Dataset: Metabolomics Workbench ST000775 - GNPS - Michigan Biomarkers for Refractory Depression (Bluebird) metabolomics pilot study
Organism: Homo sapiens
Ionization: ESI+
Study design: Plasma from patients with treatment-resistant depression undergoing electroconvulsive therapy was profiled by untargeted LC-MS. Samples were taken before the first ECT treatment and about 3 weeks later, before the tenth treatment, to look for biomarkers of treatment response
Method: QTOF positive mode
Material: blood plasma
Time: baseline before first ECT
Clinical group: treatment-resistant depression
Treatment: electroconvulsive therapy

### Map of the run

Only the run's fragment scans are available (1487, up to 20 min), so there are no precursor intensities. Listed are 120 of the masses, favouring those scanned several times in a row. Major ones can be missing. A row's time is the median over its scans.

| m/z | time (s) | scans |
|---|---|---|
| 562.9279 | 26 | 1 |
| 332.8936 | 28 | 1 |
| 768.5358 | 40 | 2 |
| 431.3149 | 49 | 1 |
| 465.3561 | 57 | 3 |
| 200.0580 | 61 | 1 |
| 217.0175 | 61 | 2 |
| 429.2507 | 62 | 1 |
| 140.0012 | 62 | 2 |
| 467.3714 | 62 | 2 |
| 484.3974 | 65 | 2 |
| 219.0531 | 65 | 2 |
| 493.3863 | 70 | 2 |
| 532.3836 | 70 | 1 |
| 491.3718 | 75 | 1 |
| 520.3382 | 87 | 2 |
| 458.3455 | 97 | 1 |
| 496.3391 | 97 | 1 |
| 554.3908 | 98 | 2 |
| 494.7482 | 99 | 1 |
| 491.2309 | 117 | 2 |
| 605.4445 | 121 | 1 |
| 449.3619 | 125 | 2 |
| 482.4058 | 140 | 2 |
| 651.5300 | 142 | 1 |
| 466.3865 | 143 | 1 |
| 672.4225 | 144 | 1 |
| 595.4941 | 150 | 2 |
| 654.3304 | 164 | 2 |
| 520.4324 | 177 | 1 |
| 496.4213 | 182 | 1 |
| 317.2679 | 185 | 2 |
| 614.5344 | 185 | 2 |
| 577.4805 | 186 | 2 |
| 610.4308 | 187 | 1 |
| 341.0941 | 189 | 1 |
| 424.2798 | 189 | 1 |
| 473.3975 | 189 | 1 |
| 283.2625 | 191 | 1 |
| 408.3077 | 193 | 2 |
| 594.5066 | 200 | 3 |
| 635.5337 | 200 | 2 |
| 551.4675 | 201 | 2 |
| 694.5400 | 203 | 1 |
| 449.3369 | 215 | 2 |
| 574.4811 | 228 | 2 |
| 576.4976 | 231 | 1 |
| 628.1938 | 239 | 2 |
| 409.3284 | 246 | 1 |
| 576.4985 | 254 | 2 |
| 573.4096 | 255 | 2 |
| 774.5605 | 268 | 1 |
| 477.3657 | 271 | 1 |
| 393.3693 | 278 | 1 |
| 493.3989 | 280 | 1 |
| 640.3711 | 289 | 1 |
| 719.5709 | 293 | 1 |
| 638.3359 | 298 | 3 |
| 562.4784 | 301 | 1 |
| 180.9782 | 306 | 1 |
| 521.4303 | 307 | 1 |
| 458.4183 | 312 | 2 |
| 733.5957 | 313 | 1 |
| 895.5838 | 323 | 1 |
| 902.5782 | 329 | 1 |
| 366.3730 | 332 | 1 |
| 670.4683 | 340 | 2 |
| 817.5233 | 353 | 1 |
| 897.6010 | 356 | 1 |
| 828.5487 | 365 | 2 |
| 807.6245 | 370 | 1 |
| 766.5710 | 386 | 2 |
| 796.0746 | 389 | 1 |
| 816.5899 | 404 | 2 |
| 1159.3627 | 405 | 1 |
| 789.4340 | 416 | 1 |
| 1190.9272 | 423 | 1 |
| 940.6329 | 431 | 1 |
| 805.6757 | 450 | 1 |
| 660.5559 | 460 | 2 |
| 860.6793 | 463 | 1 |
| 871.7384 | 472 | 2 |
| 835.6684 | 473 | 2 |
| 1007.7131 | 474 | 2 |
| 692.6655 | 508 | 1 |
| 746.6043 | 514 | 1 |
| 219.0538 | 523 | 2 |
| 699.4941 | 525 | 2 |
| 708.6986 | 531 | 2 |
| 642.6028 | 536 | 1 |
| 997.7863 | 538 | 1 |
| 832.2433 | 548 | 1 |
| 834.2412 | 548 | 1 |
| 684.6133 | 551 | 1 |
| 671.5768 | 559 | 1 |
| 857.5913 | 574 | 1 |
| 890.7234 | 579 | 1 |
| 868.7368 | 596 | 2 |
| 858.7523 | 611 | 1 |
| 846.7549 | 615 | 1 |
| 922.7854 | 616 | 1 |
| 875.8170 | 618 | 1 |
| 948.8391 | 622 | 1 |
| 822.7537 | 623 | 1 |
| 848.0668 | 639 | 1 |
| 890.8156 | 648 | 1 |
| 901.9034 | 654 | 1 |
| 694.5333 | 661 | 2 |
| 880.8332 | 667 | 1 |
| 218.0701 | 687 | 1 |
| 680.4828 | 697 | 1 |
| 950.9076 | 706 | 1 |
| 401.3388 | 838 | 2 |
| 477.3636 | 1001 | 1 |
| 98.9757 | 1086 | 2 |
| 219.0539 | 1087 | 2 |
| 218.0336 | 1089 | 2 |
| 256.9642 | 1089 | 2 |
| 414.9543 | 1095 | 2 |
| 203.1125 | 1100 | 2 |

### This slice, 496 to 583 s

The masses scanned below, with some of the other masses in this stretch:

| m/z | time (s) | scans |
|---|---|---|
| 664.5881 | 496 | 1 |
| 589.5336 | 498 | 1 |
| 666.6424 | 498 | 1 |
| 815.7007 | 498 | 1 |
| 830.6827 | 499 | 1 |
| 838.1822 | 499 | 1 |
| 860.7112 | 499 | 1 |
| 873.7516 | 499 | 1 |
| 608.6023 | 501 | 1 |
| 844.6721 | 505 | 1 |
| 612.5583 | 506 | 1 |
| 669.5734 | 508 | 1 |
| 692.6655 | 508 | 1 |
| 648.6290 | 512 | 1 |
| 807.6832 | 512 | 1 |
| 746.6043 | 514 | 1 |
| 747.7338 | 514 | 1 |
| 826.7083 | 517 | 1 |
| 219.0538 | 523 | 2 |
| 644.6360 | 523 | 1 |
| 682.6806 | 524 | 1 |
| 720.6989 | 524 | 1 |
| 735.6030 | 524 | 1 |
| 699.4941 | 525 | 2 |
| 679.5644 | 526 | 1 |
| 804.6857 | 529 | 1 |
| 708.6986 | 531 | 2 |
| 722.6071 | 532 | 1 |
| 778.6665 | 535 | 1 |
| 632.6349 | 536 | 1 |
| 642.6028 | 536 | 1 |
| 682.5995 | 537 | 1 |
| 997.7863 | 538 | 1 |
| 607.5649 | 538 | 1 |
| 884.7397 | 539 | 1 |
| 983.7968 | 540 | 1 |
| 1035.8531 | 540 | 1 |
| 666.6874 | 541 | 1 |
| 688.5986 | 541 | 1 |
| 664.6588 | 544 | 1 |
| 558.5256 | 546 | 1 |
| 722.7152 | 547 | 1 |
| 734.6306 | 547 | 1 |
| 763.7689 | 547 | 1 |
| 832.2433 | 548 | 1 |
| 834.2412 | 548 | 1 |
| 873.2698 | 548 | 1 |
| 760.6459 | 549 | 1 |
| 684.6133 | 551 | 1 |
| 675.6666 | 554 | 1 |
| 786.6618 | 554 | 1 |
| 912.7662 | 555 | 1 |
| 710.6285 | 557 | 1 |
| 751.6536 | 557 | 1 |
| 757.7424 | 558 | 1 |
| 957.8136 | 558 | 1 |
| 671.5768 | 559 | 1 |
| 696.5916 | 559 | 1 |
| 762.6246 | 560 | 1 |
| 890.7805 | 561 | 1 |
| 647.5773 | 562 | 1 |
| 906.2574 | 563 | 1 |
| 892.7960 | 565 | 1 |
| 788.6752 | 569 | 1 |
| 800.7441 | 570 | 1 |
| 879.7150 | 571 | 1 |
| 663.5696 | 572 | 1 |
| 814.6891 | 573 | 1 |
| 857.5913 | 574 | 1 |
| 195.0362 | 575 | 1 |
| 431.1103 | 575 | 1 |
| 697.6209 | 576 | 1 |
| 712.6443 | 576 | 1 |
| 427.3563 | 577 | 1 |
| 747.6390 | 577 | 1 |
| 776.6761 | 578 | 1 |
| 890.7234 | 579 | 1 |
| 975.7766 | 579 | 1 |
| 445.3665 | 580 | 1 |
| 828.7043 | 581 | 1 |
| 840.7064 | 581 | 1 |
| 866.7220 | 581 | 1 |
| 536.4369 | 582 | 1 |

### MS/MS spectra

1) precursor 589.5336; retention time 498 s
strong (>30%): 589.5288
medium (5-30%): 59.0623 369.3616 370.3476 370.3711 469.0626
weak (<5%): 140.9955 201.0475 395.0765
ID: Tentative composition C37H69N2O3+. Another ion of the same compound would help confirm this.
Peak assignments:
370.3476 C26H44N+
370.3711 C23H48NO2+
589.5288 C37H69N2O3+ (precursor)

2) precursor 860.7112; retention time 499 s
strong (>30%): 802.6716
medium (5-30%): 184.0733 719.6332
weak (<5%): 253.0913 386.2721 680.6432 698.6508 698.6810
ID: Tentative composition C49H99NO8P+.
Peak assignments:
184.0733 C5H15NO4P+
719.6332 C42H88O6P+
802.6716 C46H93NO7P+

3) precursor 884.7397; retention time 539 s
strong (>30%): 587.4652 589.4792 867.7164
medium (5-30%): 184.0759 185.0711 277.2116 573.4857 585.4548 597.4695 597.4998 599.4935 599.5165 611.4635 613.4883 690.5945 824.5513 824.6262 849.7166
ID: Composition C55H98NO7+; not identified further.

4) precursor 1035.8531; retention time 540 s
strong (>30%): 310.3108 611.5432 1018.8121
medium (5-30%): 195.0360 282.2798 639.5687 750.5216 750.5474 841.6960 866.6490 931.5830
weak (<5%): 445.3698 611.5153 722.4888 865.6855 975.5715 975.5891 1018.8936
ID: Tentative composition C61H116N2O8P+.

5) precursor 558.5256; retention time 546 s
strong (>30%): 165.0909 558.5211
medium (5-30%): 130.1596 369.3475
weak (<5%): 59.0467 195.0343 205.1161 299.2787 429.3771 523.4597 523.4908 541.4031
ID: Neutral losses: H2O + NH3 to 523.4908. By mass alone: 130.1596 C8H20N+.

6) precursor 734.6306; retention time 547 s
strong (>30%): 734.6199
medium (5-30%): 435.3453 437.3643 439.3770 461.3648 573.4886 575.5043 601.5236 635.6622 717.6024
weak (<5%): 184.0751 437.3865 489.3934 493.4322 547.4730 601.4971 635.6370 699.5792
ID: Composition C45H84NO6+; not identified further. Class: Glycerolipids.
Peak assignments:
184.0751 C12H10NO+
435.3453 C27H47O4+
437.3643 C27H49O4+
439.3770 C27H51O4+
461.3648 C29H49O4+
489.3934 C31H53O4+
547.4730 C35H63O4+
573.4886 C37H65O4+
575.5043 C37H67O4+
635.6370 C42H83O3+
717.6024 C45H81O6+

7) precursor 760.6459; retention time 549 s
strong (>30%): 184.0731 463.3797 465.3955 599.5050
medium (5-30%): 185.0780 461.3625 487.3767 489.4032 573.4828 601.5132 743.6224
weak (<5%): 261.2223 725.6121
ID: Lipid: TG 44:4 (C47H82O6, [M+NH4]+).
Peak assignments:
461.3625 C29H49O4+
463.3797 C29H51O4+
465.3955 C29H53O4+
487.3767 C31H51O4+
599.5050 C39H67O4+
725.6121 C47H81O5+
743.6224 C47H83O6+

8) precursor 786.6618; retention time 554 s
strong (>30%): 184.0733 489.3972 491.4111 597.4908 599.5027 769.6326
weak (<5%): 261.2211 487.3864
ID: Level 3: TG 46:5 | C49H84O6 | [M+NH4]+.
Peak assignments:
261.2211 C18H29O+
489.3972 C31H53O4+
491.4111 C31H55O4+
597.4908 C39H65O4+
599.5027 C39H67O4+
769.6326 C49H85O6+

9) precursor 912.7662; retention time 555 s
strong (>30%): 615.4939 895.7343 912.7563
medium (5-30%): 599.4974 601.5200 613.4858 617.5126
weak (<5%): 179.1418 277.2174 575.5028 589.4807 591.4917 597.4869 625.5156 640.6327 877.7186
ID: Formula only (level 4): ion C57H102NO7+; adduct uncertain.
Peak assignments:
277.2174 C18H29O2+
589.4807 C37H65O5+
601.5200 C39H69O4+
613.4858 C39H65O5+
617.5126 C39H69O5+

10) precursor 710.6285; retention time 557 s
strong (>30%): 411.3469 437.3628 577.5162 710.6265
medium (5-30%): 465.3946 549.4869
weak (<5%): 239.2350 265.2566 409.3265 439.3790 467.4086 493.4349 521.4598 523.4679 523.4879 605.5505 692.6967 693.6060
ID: Lipid: TG 40:1 (C43H80O6, [M+NH4]+).
Peak assignments:
411.3469 C25H47O4+
437.3628 C27H49O4+
439.3790 C27H51O4+
465.3946 C29H53O4+
521.4598 C33H61O4+
549.4869 C35H65O4+
605.5505 C39H73O4+
710.6265 C43H84NO6+ (precursor)

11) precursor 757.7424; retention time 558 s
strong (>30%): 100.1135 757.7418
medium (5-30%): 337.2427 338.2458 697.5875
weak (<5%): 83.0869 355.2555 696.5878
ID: By mass alone: 100.1135 C6H14N+, 83.0869 C6H11+.

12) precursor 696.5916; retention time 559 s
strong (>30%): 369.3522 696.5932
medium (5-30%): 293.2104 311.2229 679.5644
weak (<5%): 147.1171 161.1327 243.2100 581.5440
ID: Ion C45H78NO4+, likely [M+NH4]+ of C45H74O4; structure open. Class: Steroids and steroid derivatives.
Peak assignments:
293.2104 C18H29O3+
311.2229 C18H31O4+
369.3522 C27H45+
679.5644 C45H75O4+
696.5932 C45H78NO4+ (precursor)

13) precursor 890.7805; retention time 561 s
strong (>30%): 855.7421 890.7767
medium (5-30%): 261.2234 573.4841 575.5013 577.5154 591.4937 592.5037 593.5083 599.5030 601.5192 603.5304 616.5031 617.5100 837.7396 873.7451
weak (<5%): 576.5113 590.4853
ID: Tentative composition C55H104NO7+. This spectrum alone may not be enough to confirm it.
Peak assignments:
261.2234 C18H29O+
575.5013 C37H67O4+
601.5192 C39H69O4+
837.7396 C55H97O5+
855.7421 C55H99O6+
890.7767 C55H104NO7+ (precursor)

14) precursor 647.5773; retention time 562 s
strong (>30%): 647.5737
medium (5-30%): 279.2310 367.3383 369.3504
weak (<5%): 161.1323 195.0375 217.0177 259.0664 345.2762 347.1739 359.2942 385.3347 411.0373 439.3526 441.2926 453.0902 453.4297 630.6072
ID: Ion C45H75O2+, likely [M+H]+ of C45H74O2; structure open. Class: Steroids and steroid derivatives.
Peak assignments:
161.1323 C12H17+
279.2310 C18H31O2+
359.2942 C24H39O2+
367.3383 C27H43+
369.3504 C27H45+
647.5737 C45H75O2+ (precursor)

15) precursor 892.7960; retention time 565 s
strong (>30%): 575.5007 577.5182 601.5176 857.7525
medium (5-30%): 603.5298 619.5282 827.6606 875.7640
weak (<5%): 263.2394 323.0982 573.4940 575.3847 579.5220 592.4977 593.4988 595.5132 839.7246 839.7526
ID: Tentative composition C55H106NO7+. This spectrum alone may not be enough to confirm it.

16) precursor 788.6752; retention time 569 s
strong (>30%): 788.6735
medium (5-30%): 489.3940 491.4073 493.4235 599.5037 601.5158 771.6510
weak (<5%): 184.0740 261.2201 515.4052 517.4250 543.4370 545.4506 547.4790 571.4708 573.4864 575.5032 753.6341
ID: [M+NH4]+ of TG 46:4, C49H86O6 (rule-based lipid annotation). Sum composition; the individual chains are not resolved.
Peak assignments:
489.3940 C31H53O4+
493.4235 C31H57O4+
571.4708 C37H63O4+
573.4864 C37H65O4+
575.5032 C37H67O4+
599.5037 C39H67O4+
771.6510 C49H87O6+
788.6735 C49H90NO6+ (precursor)

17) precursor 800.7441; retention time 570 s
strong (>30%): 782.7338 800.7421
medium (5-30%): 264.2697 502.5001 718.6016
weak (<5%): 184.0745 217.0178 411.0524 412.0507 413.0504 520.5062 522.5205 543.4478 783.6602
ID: Ion C52H98NO4+, likely [M+H]+ of C52H97NO4; structure open.

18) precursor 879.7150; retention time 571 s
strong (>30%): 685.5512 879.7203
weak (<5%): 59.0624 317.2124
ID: Tentative composition C55H95N2O6+. Another ion of the same compound would help confirm this.
Peak assignments:
317.2124 C20H29O3+
685.5512 C42H73N2O5+
879.7203 C55H95N2O6+ (precursor)

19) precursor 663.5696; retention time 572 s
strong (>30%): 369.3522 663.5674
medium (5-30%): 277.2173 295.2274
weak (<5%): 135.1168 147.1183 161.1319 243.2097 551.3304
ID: Ion C45H75O3+, likely [M+H]+ of C45H74O3; structure open. Class: Steroids and steroid derivatives.
Peak assignments:
277.2173 C18H29O2+
295.2274 C18H31O3+
369.3522 C27H45+
663.5674 C45H75O3+ (precursor)
Structure candidates for C45H74O3 [M+H]+, most likely first:
14% CCCCCc1oc(CCCCCCC(=O)OC2CCC3(C)C(=CCC4C3CCC3(C)C(C(C)CCCC(C)C)CCC43)C2)c(C)c1C
86% none of these

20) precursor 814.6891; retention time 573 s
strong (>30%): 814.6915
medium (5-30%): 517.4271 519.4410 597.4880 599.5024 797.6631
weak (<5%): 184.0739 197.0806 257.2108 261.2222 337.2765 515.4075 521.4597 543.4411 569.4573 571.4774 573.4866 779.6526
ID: Lipid: TG 48:5 (C51H88O6, [M+NH4]+). Only the total of carbons and double bonds is known.
Peak assignments:
197.0806 C10H13O4+
257.2108 C15H29O3+
261.2222 C18H29O+
337.2765 C21H37O3+
517.4271 C33H57O4+
519.4410 C33H59O4+
521.4597 C33H61O4+
543.4411 C35H59O4+
569.4573 C37H61O4+
571.4774 C37H63O4+
573.4866 C37H65O4+
597.4880 C39H65O4+
599.5024 C39H67O4+
779.6526 C51H87O5+
797.6631 C51H89O6+
814.6915 C51H92NO6+ (precursor)

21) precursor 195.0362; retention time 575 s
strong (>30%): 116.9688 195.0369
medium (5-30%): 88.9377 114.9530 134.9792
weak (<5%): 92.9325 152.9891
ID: Reads as inorganic or metal-containing ion.

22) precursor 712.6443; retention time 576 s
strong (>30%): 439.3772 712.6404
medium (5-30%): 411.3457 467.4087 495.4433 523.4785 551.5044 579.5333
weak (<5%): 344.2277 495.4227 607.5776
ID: [M+NH4]+ of TG 40:0, C43H82O6 (rule-based lipid annotation). Sum composition; the individual chains are not resolved.
Peak assignments:
411.3457 C25H47O4+
439.3772 C27H51O4+
467.4087 C29H55O4+
495.4433 C31H59O4+
551.5044 C35H67O4+
579.5333 C37H71O4+
712.6404 C43H86NO6+ (precursor)

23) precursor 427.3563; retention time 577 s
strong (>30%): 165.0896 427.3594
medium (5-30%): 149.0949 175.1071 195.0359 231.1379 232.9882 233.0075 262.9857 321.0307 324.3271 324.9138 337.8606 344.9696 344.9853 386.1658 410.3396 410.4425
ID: Tentative composition C29H47O2+.

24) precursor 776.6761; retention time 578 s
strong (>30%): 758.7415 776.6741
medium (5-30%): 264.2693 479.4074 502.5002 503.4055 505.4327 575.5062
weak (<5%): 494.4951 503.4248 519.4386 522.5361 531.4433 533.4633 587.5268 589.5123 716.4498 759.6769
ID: Composition C48H90NO6+; not identified further.

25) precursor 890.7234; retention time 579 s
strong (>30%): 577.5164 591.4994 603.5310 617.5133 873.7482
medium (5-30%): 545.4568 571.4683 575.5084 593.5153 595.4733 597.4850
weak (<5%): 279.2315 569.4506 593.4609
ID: Tentative composition C57H96NO6+.
Peak assignments:
545.4568 C35H61O4+
591.4994 C37H67O5+
593.5153 C37H69O5+
595.4733 C39H63O4+
617.5133 C39H69O5+

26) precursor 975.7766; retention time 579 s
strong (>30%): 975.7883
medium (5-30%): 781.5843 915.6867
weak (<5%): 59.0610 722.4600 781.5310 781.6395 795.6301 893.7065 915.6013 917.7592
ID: Tentative composition C61H103N2O7+. Another ion of the same compound would help confirm this.
Peak assignments:
59.0610 C2H7N2+
781.5843 C48H79NO7+•
781.6395 C50H85O6+
795.6301 C49H83N2O6+
917.7592 C60H101O6+
975.7883 C61H103N2O7+ (precursor)

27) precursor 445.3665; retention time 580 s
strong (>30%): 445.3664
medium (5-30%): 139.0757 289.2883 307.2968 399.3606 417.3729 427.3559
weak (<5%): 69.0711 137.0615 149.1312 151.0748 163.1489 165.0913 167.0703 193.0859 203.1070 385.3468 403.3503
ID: Composition C29H49O3+; not identified further.
Peak assignments:
69.0711 C5H9+
139.0757 C8H11O2+
151.0748 C9H11O2+
163.1489 C12H19+
165.0913 C10H13O2+
167.0703 C9H11O3+
193.0859 C11H13O3+
203.1070 C13H15O2+
289.2883 C21H37+
385.3468 C27H45O+
417.3729 C28H49O2+
427.3559 C29H47O2+
445.3664 C29H49O3+ (precursor)

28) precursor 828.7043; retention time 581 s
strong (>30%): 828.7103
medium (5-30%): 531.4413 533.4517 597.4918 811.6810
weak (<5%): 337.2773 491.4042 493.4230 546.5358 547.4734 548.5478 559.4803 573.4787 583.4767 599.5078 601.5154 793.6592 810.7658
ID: [M+NH4]+ of TG 49:5, C52H90O6 (rule-based lipid annotation).
Peak assignments:
531.4413 C34H59O4+
547.4734 C35H63O4+
573.4787 C36H63NO4+•
583.4767 C38H63O4+
597.4918 C39H65O4+
599.5078 C39H67O4+
811.6810 C52H91O6+
828.7103 C52H94NO6+ (precursor)

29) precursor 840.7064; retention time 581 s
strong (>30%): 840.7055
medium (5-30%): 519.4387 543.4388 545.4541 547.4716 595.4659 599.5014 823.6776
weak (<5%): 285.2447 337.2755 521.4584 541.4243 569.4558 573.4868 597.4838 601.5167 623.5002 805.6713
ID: Level 3: TG 50:6 | C53H90O6 | [M+NH4]+.
Peak assignments:
285.2447 C17H33O3+
337.2755 C21H37O3+
521.4584 C33H61O4+
541.4243 C35H57O4+
543.4388 C35H59O4+
547.4716 C35H63O4+
569.4558 C37H61O4+
573.4868 C37H65O4+
599.5014 C39H67O4+
601.5167 C39H69O4+
805.6713 C53H89O5+
840.7055 C53H94NO6+ (precursor)

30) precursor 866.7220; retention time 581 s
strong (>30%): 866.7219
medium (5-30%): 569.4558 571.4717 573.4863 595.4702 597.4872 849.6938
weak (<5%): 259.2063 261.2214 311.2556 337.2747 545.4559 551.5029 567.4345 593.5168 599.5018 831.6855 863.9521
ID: Level 3: TG 52:7 | C55H92O6 | [M+NH4]+. Only the total of carbons and double bonds is known.
Peak assignments:
259.2063 C18H27O+
261.2214 C18H29O+
337.2747 C21H37O3+
545.4559 C35H61O4+
551.5029 C35H67O4+
569.4558 C37H61O4+
571.4717 C37H63O4+
573.4863 C37H65O4+
593.5168 C37H69O5+
595.4702 C39H63O4+
597.4872 C39H65O4+
599.5018 C39H67O4+
831.6855 C55H91O5+
849.6938 C55H93O6+
866.7219 C55H96NO6+ (precursor)

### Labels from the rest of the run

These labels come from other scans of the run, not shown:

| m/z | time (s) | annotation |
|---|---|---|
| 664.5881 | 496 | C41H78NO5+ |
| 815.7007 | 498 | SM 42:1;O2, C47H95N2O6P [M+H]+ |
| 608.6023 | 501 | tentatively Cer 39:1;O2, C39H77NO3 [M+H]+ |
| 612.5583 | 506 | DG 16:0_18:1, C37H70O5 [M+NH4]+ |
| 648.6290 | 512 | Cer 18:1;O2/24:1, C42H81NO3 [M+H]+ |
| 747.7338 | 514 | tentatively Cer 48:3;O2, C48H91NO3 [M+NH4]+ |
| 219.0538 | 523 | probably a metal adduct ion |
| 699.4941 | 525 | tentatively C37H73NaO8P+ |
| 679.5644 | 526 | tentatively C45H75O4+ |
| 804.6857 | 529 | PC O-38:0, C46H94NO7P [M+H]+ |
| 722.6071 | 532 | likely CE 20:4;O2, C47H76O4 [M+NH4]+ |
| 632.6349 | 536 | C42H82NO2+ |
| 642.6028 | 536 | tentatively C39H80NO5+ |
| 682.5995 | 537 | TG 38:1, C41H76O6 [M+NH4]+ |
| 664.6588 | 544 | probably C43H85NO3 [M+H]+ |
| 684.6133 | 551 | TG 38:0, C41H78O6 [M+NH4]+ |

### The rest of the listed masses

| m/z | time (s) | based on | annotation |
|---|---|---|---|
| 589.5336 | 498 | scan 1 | tentatively C37H69N2O3+ |
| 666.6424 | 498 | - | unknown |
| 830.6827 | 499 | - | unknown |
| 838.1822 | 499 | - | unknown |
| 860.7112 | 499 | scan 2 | tentatively C49H99NO8P+ |
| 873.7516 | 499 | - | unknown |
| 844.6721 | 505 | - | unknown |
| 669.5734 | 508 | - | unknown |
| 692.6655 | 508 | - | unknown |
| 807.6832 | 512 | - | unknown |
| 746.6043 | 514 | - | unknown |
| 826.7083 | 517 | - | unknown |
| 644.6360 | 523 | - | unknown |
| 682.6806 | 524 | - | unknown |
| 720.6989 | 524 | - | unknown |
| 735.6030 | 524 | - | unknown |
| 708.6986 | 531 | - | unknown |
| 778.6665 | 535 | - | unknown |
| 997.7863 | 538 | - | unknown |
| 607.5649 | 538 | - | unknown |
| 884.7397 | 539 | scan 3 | probably C55H98NO7+ |
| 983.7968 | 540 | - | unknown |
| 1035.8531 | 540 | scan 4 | tentatively C61H116N2O8P+ |
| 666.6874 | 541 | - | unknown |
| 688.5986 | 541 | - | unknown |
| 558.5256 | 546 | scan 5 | unknown |
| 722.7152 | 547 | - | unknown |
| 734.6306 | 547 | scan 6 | C45H84NO6+ |
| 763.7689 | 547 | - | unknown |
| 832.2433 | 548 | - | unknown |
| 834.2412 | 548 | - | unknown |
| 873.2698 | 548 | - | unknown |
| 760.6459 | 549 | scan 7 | TG 44:4, C47H82O6 [M+NH4]+ |
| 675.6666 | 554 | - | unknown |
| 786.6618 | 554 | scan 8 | TG 46:5, C49H84O6 [M+NH4]+ |
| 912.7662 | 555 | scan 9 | C57H102NO7+ |
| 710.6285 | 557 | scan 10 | TG 40:1, C43H80O6 [M+NH4]+ |
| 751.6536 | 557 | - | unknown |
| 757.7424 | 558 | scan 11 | unknown |
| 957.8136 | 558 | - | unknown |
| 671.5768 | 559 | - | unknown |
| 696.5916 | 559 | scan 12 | probably C45H74O4 [M+NH4]+ |
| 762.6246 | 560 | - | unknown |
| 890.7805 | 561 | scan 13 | tentatively C55H104NO7+ |
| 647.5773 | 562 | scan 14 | probably C45H74O2 [M+H]+ |
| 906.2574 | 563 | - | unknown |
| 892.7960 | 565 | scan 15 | tentatively C55H106NO7+ |
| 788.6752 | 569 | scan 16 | TG 46:4, C49H86O6 [M+NH4]+ |
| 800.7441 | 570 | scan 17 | probably C52H97NO4 [M+H]+ |
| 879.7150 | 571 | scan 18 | tentatively C55H95N2O6+ |
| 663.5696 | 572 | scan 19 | probably C45H74O3 [M+H]+ |
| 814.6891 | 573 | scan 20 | TG 48:5, C51H88O6 [M+NH4]+ |
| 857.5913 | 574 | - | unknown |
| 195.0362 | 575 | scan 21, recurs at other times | probably an inorganic or metal-containing ion (perhaps background, or a peak's tail) |
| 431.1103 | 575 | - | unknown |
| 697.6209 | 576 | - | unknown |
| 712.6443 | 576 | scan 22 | TG 40:0, C43H82O6 [M+NH4]+ |
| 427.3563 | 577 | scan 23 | tentatively C29H47O2+ |
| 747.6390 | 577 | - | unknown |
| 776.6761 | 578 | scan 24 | probably C48H90NO6+ |
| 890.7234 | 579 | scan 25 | tentatively C57H96NO6+ |
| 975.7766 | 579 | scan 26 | tentatively C61H103N2O7+ |
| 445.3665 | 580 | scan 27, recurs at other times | C29H49O3+ (perhaps background, or a peak's tail) |
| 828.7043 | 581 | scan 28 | TG 49:5, C52H90O6 [M+NH4]+ |
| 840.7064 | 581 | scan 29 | TG 50:6, C53H90O6 [M+NH4]+ |
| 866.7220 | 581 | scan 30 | TG 52:7, C55H92O6 [M+NH4]+ |
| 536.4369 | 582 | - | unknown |